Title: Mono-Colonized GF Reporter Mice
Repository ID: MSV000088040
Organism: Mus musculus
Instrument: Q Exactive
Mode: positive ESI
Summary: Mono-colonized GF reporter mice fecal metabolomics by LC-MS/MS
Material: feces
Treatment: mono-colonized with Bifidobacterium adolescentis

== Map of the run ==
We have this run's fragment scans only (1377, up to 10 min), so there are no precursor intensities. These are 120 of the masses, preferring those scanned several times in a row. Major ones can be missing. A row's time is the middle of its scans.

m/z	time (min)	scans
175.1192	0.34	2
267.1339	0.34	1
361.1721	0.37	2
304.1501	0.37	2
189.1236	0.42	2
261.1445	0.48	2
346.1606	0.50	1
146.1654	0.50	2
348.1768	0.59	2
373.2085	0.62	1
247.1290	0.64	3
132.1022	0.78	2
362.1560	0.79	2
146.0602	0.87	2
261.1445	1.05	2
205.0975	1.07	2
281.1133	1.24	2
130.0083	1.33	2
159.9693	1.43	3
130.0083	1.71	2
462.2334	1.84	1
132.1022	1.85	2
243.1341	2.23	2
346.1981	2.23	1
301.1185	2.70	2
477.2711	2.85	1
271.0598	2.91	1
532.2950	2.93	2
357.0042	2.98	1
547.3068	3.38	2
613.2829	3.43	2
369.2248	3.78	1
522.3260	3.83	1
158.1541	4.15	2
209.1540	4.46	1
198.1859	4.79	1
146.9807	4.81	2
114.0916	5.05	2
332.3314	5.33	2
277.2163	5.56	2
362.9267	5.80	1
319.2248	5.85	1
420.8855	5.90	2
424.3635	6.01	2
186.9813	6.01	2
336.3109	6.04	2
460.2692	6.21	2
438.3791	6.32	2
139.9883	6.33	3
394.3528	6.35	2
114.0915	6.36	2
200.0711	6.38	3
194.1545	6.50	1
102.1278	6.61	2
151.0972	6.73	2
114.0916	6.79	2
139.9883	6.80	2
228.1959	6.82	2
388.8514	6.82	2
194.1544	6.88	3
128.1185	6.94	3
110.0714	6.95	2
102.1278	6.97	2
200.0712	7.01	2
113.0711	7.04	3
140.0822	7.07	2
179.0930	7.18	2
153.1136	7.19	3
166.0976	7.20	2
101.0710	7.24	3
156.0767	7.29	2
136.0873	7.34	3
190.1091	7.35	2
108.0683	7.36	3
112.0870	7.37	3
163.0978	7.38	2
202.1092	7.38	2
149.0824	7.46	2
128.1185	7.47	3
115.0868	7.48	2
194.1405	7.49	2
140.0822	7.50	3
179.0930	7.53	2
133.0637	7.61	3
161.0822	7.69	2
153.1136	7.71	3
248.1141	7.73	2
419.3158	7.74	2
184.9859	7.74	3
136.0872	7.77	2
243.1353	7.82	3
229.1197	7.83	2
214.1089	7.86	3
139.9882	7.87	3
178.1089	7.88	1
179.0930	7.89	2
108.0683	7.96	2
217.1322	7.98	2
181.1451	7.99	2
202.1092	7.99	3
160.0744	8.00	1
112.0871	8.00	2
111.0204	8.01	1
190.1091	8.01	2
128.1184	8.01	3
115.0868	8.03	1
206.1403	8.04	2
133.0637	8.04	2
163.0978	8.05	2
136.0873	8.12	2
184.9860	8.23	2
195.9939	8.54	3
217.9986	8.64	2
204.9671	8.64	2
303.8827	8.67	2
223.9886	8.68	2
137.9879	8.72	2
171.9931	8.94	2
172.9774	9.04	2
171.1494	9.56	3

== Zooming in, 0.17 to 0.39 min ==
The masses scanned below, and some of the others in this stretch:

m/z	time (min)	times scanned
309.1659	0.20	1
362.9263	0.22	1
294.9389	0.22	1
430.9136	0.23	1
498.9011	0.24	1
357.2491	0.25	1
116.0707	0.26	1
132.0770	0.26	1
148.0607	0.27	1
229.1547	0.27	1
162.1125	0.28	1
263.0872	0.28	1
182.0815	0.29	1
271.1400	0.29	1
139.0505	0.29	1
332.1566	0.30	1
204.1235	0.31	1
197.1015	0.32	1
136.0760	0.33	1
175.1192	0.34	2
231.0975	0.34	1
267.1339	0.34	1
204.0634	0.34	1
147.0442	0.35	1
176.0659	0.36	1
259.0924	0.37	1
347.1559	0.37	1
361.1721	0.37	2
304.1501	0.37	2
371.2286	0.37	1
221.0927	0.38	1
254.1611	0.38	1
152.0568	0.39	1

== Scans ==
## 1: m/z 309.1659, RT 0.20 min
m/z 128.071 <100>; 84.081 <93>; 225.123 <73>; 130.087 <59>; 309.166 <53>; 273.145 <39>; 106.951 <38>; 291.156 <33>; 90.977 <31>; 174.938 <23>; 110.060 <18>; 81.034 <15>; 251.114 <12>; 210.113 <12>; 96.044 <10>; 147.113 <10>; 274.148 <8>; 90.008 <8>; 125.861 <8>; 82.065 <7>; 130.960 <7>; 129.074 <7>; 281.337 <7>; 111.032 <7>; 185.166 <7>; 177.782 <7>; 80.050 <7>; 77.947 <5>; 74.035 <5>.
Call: [M+H]+ of C12H24N2O7. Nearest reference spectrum fructosyl-lysine, NC(CCCCNCC(=O)C(O)C(O)C(O)CO)C(=O)O; the fit is partial, so an isomer is as likely. (Carboxylic acids and derivatives).
Peak formulas, by exact mass: 309.166 = C12H25N2O7+ (precursor); 291.156 = C12H23N2O6+ (H2O lost); 273.145 = C12H21N2O5+ (2 H2O lost); 225.123 = C11H17N2O3+; 147.113 = C6H15N2O2+; 130.087 = C6H12NO2+; 128.071 = C6H10NO2+; 110.060 = C6H8NO+; 96.044 = C5H6NO+; 84.081 = C5H10N+; 82.065 = C5H8N+; 81.034 = C5H5O+; 80.050 = C5H6N+

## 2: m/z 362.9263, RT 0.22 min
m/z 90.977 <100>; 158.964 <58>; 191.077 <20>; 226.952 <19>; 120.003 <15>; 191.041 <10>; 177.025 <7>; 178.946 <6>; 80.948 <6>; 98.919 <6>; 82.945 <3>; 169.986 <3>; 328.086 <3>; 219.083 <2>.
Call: Likely salt cluster ion.

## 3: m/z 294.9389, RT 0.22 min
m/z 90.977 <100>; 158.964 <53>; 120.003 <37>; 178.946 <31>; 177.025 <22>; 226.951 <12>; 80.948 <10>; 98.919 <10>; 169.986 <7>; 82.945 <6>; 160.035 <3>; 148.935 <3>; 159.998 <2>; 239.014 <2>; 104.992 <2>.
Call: Likely salt cluster ion.

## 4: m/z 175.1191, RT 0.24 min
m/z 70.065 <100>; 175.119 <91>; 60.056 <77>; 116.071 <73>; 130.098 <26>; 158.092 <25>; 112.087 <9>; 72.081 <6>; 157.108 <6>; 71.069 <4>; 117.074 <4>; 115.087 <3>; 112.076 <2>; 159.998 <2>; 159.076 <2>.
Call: Putatively Arginine (C6H14N4O2, [M+H]+): N=C(N)NCCCC(N)C(=O)O.
Peak formulas, by exact mass: 175.119 = C6H15N4O2+ (precursor); 158.092 = C6H12N3O2+ (NH3 lost); 157.108 = C6H13N4O+ (H2O lost); 130.098 = C5H12N3O+ (CH3NO lost); 116.071 = C5H10NO2+ from *CCCC(N)C(=O)O; 115.087 = C5H11N2O+ (CH4N2O lost); 112.087 = C5H10N3+ (CH5NO2 lost); 72.081 = C4H10N+; 70.065 = C4H8N+

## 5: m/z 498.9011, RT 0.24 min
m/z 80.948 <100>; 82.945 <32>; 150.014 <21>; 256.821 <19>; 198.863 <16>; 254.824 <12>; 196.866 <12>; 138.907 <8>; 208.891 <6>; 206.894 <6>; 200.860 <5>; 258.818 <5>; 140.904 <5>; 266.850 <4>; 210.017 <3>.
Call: Likely salt cluster ion.

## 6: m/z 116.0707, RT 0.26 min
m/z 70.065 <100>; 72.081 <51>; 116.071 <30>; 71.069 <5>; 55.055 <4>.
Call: Ion C5H10NO2+, likely [M+H]+ of C5H9NO2; structure open. Likely class: Carboxylic acids and derivatives.
Peak formulas, by exact mass: 116.071 = C5H10NO2+ (precursor); 72.081 = C4H10N+ (CO2 lost); 70.065 = C4H8N+ (CH2O2 lost)
Candidates for C5H9NO2 [M+H]+, with the chance of each: Proline, O=C(O)C1CCCN1, p=0.33; 2-imino-3-methylbutanoic acid, CC(C)C(=N)C(=O)O, p=0.04; 2-(prop-1-enylamino)acetic acid, CC=CNCC(=O)O, p=0.03; not listed, p=0.60

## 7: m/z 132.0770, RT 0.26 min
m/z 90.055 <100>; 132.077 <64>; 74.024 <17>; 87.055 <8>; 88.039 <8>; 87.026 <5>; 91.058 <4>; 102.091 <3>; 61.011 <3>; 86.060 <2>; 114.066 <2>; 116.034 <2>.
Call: The ion is C4H10N3O2+.
Peak formulas, by exact mass: 132.077 = C4H10N3O2+ (precursor); 90.055 = C3H8NO2+ (CH2N2 lost); 88.039 = C3H6NO2+ (CH4N2 lost); 87.055 = C3H7N2O+ (CH3NO lost); 74.024 = C2H4NO2+ (C2H6N2 lost)

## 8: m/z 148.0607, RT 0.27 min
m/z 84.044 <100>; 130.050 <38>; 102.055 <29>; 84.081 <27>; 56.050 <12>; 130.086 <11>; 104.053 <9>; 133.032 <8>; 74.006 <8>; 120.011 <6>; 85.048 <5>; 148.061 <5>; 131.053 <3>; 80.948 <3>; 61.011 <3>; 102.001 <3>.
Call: C5H9NO4, seen as [M+H]+; assigned to glutamic acid, NC(CCC(=O)O)C(=O)O. Likely class: Carboxylic acids and derivatives.
Peak formulas, by exact mass: 148.061 = C5H10NO4+ (precursor); 130.050 = C5H8NO3+ (H2O lost); 102.055 = C4H8NO2+ (CH2O2 lost); 84.044 = C4H6NO+ (CH2O2 + H2O lost); 56.050 = C3H6N+ (C2H4O4 lost)
Candidates for C5H9NO4 [M+H]+, with the chance of each: glutamic acid, NC(CCC(=O)O)C(=O)O, p=0.99; not listed, p=0.01

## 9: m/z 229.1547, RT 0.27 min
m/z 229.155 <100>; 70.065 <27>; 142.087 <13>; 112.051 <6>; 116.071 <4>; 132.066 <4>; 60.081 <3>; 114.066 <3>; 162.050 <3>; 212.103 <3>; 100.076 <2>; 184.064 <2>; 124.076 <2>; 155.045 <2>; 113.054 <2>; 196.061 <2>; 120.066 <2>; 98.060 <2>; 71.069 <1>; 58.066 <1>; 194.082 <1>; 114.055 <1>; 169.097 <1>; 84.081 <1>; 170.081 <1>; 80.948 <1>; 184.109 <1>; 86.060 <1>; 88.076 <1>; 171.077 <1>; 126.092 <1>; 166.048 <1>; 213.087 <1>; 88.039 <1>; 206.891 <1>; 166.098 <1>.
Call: The ion is C11H21N2O3+.
Peak formulas, by exact mass: 229.155 = C11H21N2O3+ (precursor); 170.081 = C8H12NO3+ (C3H9N lost); 169.097 = C8H13N2O2+ (C3H8O lost); 142.087 = C7H12NO2+ (C4H9NO lost); 132.066 = C5H10NO3+ (C6H11N lost); 124.076 = C7H10NO+; 120.066 = C4H10NO3+; 116.071 = C5H10NO2+; 100.076 = C5H10NO+; 98.060 = C5H8NO+; 86.060 = C4H8NO+; 84.081 = C5H10N+; 70.065 = C4H8N+; 60.081 = C3H10N+; 58.066 = C3H8N+
Candidates for C11H20N2O3 [M]+, with the chance of each: Tmap, CC(C(=O)N1CCCC1C(=O)[O-])[N+](C)(C)C, p=0.11; not listed, p=0.89

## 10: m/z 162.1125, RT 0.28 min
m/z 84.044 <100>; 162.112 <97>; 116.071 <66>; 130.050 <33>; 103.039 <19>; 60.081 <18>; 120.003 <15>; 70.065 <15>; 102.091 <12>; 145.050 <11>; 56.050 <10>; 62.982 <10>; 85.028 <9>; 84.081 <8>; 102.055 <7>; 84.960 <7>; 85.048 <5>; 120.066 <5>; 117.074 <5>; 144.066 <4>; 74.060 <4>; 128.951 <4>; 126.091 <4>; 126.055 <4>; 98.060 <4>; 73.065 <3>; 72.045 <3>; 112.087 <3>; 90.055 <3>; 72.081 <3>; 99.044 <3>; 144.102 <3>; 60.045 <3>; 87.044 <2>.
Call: The ion is C7H16NO3+. Likely class: Organonitrogen compounds.
Peak formulas, by exact mass: 162.112 = C7H16NO3+ (precursor); 120.066 = C4H10NO3+ (C3H6 lost); 116.071 = C5H10NO2+ (C2H6O lost); 103.039 = C4H7O3+ (C3H9N lost); 102.091 = C5H12NO+ (C2H4O2 lost); 102.055 = C4H8NO2+ (C3H8O lost); 85.028 = C4H5O2+; 84.081 = C5H10N+ (C2H6O3 lost); 84.044 = C4H6NO+; 74.060 = C3H8NO+ (C4H8O2 lost); 70.065 = C4H8N+ (C3H8O3 lost); 60.081 = C3H10N+; 56.050 = C3H6N+

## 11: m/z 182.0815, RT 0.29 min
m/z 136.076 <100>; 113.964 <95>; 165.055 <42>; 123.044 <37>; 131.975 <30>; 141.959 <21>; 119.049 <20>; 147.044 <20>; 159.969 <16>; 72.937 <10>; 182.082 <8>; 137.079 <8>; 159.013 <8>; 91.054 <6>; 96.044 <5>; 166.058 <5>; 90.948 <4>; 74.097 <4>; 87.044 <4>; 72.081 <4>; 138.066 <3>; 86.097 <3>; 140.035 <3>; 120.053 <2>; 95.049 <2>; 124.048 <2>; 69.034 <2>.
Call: C9H11NO3, seen as [M+H]+; assigned to Tyrosine, NC(Cc1ccc(O)cc1)C(=O)O. Likely class: Carboxylic acids and derivatives.
Peak formulas, by exact mass: 182.082 = C9H12NO3+ (precursor); 165.055 = C9H9O3+ (NH3 lost); 147.044 = C9H7O2+ (H2O + NH3 lost); 136.076 = C8H10NO+ tyrosine immonium; 123.044 = C7H7O2+ (C2H5NO lost); 119.049 = C8H7O+ (CH5NO2 lost); 96.044 = C5H6NO+ (C4H6O2 lost); 91.054 = C7H7+ benzyl/tropylium
Candidates for C9H11NO3 [M+H]+, with the chance of each: Tyrosine, NC(Cc1ccc(O)cc1)C(=O)O, p=0.94; not listed, p=0.06

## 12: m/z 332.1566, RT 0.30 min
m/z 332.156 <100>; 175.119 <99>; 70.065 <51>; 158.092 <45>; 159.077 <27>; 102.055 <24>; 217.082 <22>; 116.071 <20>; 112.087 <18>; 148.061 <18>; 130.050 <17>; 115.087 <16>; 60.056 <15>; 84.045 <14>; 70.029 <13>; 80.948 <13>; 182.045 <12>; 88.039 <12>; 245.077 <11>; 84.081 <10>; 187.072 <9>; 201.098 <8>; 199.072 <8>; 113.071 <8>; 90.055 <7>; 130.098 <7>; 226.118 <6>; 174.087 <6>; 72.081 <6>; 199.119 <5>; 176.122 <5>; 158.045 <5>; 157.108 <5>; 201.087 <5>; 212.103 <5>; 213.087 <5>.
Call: Ion C12H22N5O6+, likely [M+H]+ of C12H21N5O6; structure open.
Peak formulas, by exact mass: 332.156 = C12H22N5O6+ (precursor); 245.077 = C9H13N2O6+ (C3H9N3 lost); 226.118 = C10H16N3O3+; 217.082 = C8H13N2O5+; 213.087 = C9H13N2O4+; 212.103 = C9H14N3O3+; 201.098 = C7H13N4O3+; 201.087 = C8H13N2O4+; 199.119 = C8H15N4O2+; 199.072 = C8H11N2O4+; 187.072 = C7H11N2O4+; 182.045 = C8H8NO4+; 175.119 = C6H15N4O2+; 174.087 = C6H12N3O3+; 159.077 = C6H11N2O3+; 158.092 = C6H12N3O2+; 158.045 = C6H8NO4+; 157.108 = C6H13N4O+; 148.061 = C5H10NO4+; 130.098 = C5H12N3O+; 130.050 = C5H8NO3+; 116.071 = C5H10NO2+; 115.087 = C5H11N2O+; 113.071 = C5H9N2O+; 112.087 = C5H10N3+; 102.055 = C4H8NO2+; 90.055 = C3H8NO2+; 88.039 = C3H6NO2+; 84.081 = C5H10N+; 84.045 = C4H6NO+; 72.081 = C4H10N+; 70.065 = C4H8N+; 70.029 = C3H4NO+

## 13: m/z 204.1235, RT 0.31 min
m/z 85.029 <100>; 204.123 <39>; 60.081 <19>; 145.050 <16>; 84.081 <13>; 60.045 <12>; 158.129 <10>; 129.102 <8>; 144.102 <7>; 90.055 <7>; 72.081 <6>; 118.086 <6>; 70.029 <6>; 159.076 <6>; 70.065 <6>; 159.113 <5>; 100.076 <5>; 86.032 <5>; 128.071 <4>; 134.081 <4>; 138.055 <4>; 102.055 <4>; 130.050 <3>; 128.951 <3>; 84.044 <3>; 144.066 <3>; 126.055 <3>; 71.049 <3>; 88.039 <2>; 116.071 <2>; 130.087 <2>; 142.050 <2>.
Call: The ion is C9H18NO4+.
Peak formulas, by exact mass: 204.123 = C9H18NO4+ (precursor); 145.050 = C6H9O4+ (C3H9N lost); 144.102 = C7H14NO2+ (C2H4O2 lost); 134.081 = C5H12NO3+ (C4H6O lost); 128.071 = C6H10NO2+ (C3H8O2 lost); 118.086 = C5H12NO2+ (C4H6O2 lost); 100.076 = C5H10NO+; 90.055 = C3H8NO2+; 85.029 = C4H5O2+; 84.081 = C5H10N+; 72.081 = C4H10N+; 70.065 = C4H8N+; 70.029 = C3H4NO+; 60.081 = C3H10N+; 60.045 = C2H6NO+

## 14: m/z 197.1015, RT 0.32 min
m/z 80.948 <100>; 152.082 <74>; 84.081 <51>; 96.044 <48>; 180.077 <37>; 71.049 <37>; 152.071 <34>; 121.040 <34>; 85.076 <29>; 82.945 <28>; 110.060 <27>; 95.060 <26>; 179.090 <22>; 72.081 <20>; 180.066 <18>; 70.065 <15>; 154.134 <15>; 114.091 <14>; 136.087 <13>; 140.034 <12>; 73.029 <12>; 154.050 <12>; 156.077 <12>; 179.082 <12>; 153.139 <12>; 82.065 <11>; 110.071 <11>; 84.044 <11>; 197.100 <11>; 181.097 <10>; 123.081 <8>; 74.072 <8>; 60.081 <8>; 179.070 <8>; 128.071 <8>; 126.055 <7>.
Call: Elutes with scan 4, and together they fit one molecule, C6H14N4O2, as [M+H]+ there and [M+Na]+ here. So this ion is probably C6H14N4NaO2+.

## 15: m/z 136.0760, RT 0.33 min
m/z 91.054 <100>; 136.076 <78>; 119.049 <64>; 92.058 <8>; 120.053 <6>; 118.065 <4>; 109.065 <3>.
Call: The ion is C8H10NO+. Possibly formed in the source.
Peak formulas, by exact mass: 136.076 = C8H10NO+ (precursor); 119.049 = C8H7O+ (NH3 lost); 118.065 = C8H8N+ (H2O lost); 91.054 = C7H7+ (CH3NO lost)

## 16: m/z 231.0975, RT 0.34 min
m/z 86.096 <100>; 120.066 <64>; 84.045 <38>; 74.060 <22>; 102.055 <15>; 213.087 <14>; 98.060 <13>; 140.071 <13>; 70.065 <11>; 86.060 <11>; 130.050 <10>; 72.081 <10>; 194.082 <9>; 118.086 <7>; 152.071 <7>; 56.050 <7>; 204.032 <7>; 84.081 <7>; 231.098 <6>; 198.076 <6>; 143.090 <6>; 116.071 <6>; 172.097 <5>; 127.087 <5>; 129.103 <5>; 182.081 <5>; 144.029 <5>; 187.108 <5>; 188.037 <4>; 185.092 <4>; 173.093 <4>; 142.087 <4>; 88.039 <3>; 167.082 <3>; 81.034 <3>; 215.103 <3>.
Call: Ion C9H15N2O5+, likely [M+H]+ of C9H14N2O5; structure open.
Peak formulas, by exact mass: 231.098 = C9H15N2O5+ (precursor); 213.087 = C9H13N2O4+ (H2O lost); 187.108 = C8H15N2O3+ (CO2 lost); 185.092 = C8H13N2O3+ (CH2O2 lost); 172.097 = C8H14NO3+ (CHNO2 lost); 152.071 = C8H10NO2+ (CH5NO3 lost); 144.029 = C5H6NO4+ (C4H9NO lost); 140.071 = C7H10NO2+ (C2H5NO3 lost); 130.050 = C5H8NO3+; 129.103 = C6H13N2O+; 127.087 = C6H11N2O+; 120.066 = C4H10NO3+; 118.086 = C5H12NO2+; 116.071 = C5H10NO2+; 102.055 = C4H8NO2+; 98.060 = C5H8NO+; 86.096 = C5H12N+; 86.060 = C4H8NO+; 84.081 = C5H10N+; 84.045 = C4H6NO+; 74.060 = C3H8NO+; 72.081 = C4H10N+; 70.065 = C4H8N+; 56.050 = C3H6N+
Candidates, with the chance of each: CC(O)C(NC(=O)C1CCC(=O)N1)C(=O)O as [M+H]+, p=0.45; Glu-Thr, CC(O)C(NC(=O)C(N)CCC(=O)O)C(=O)O as [M+H-H2O]+, p=0.10; not listed, p=0.45

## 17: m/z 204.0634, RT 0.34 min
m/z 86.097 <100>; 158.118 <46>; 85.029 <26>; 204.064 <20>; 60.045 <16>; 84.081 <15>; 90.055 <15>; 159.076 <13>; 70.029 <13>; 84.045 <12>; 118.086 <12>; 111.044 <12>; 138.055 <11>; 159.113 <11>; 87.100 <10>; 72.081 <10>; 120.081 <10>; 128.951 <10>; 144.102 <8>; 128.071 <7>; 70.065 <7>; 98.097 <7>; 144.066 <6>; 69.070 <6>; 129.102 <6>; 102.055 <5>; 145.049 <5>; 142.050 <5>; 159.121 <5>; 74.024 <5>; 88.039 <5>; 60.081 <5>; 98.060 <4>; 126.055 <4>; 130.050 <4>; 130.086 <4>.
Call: Appears at about the same time as scan 11, and the two masses fit one molecule, C9H11NO3, as [M+H]+ there and [M+Na]+ here. Going by this scan only: Fragments with one fitting formula: 142.050 C6H8NO3+, 138.055 C7H8NO2+, 128.071 C6H10NO2+, 120.081 C8H10N+, 111.044 C6H7O2+, 102.055 C4H8NO2+, 90.055 C3H8NO2+, 85.029 C4H5O2+, 84.081 C5H10N+, 84.045 C4H6NO+, 70.065 C4H8N+, 70.029 C3H4NO+, 69.070 C5H9+, 60.045 C2H6NO+. Commonly read as 85.029 (the acylcarnitine marker), 84.081 (lysine or pipecolate immonium), though other structures fit.

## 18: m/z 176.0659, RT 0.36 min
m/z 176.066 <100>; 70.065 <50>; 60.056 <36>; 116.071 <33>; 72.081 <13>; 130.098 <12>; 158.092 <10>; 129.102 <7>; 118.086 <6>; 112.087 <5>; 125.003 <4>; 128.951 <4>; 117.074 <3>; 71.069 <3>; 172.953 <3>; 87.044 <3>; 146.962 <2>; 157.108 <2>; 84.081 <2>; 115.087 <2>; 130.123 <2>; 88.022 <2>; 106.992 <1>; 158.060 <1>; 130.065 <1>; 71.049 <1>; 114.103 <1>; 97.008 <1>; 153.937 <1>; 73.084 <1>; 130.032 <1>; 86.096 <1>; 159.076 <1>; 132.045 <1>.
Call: Not annotated.

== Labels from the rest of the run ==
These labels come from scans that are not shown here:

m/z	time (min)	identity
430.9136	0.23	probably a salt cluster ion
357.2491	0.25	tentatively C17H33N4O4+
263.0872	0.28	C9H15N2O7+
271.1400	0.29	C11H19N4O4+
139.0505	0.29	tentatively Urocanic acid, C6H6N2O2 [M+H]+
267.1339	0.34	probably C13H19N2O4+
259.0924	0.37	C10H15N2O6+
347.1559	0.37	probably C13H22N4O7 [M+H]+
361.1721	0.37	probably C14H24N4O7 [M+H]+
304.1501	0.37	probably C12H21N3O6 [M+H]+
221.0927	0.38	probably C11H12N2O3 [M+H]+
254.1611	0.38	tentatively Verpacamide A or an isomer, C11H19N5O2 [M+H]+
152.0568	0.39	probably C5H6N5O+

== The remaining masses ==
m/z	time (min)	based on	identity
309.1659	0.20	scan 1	tentatively fructosyl-lysine or an isomer, C12H24N2O7 [M+H]+
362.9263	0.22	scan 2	probably a salt cluster ion
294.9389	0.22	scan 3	probably a salt cluster ion
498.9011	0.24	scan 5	probably a salt cluster ion
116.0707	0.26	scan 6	probably C5H9NO2 [M+H]+
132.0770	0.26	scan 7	C4H10N3O2+
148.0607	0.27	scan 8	glutamic acid, C5H9NO4 [M+H]+
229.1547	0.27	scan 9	C11H21N2O3+
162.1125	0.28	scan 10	C7H16NO3+
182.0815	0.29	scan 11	Tyrosine, C9H11NO3 [M+H]+
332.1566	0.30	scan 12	probably C12H21N5O6 [M+H]+
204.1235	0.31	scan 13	C9H18NO4+
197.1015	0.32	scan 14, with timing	probably [M+Na]+ of the molecule that gives 175.1192 (putatively Arginine)
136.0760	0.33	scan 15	C8H10NO+
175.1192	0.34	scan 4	putatively Arginine, C6H14N4O2 [M+H]+
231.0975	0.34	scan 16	probably C9H14N2O5 [M+H]+
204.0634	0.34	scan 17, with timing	probably [M+Na]+ of the molecule that gives 182.0815 (Tyrosine)
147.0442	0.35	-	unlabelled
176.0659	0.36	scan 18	unlabelled
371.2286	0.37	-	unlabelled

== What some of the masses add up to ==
- At 0.29 min, 2 masses probably come from one molecule, Tyrosine (C9H11NO3): 182.0815 [M+H]+ and 204.0634 [M+Na]+.
- At 0.34 min, 2 masses probably come from one molecule, putatively Arginine (C6H14N4O2): 175.1192 [M+H]+ and 197.1015 [M+Na]+.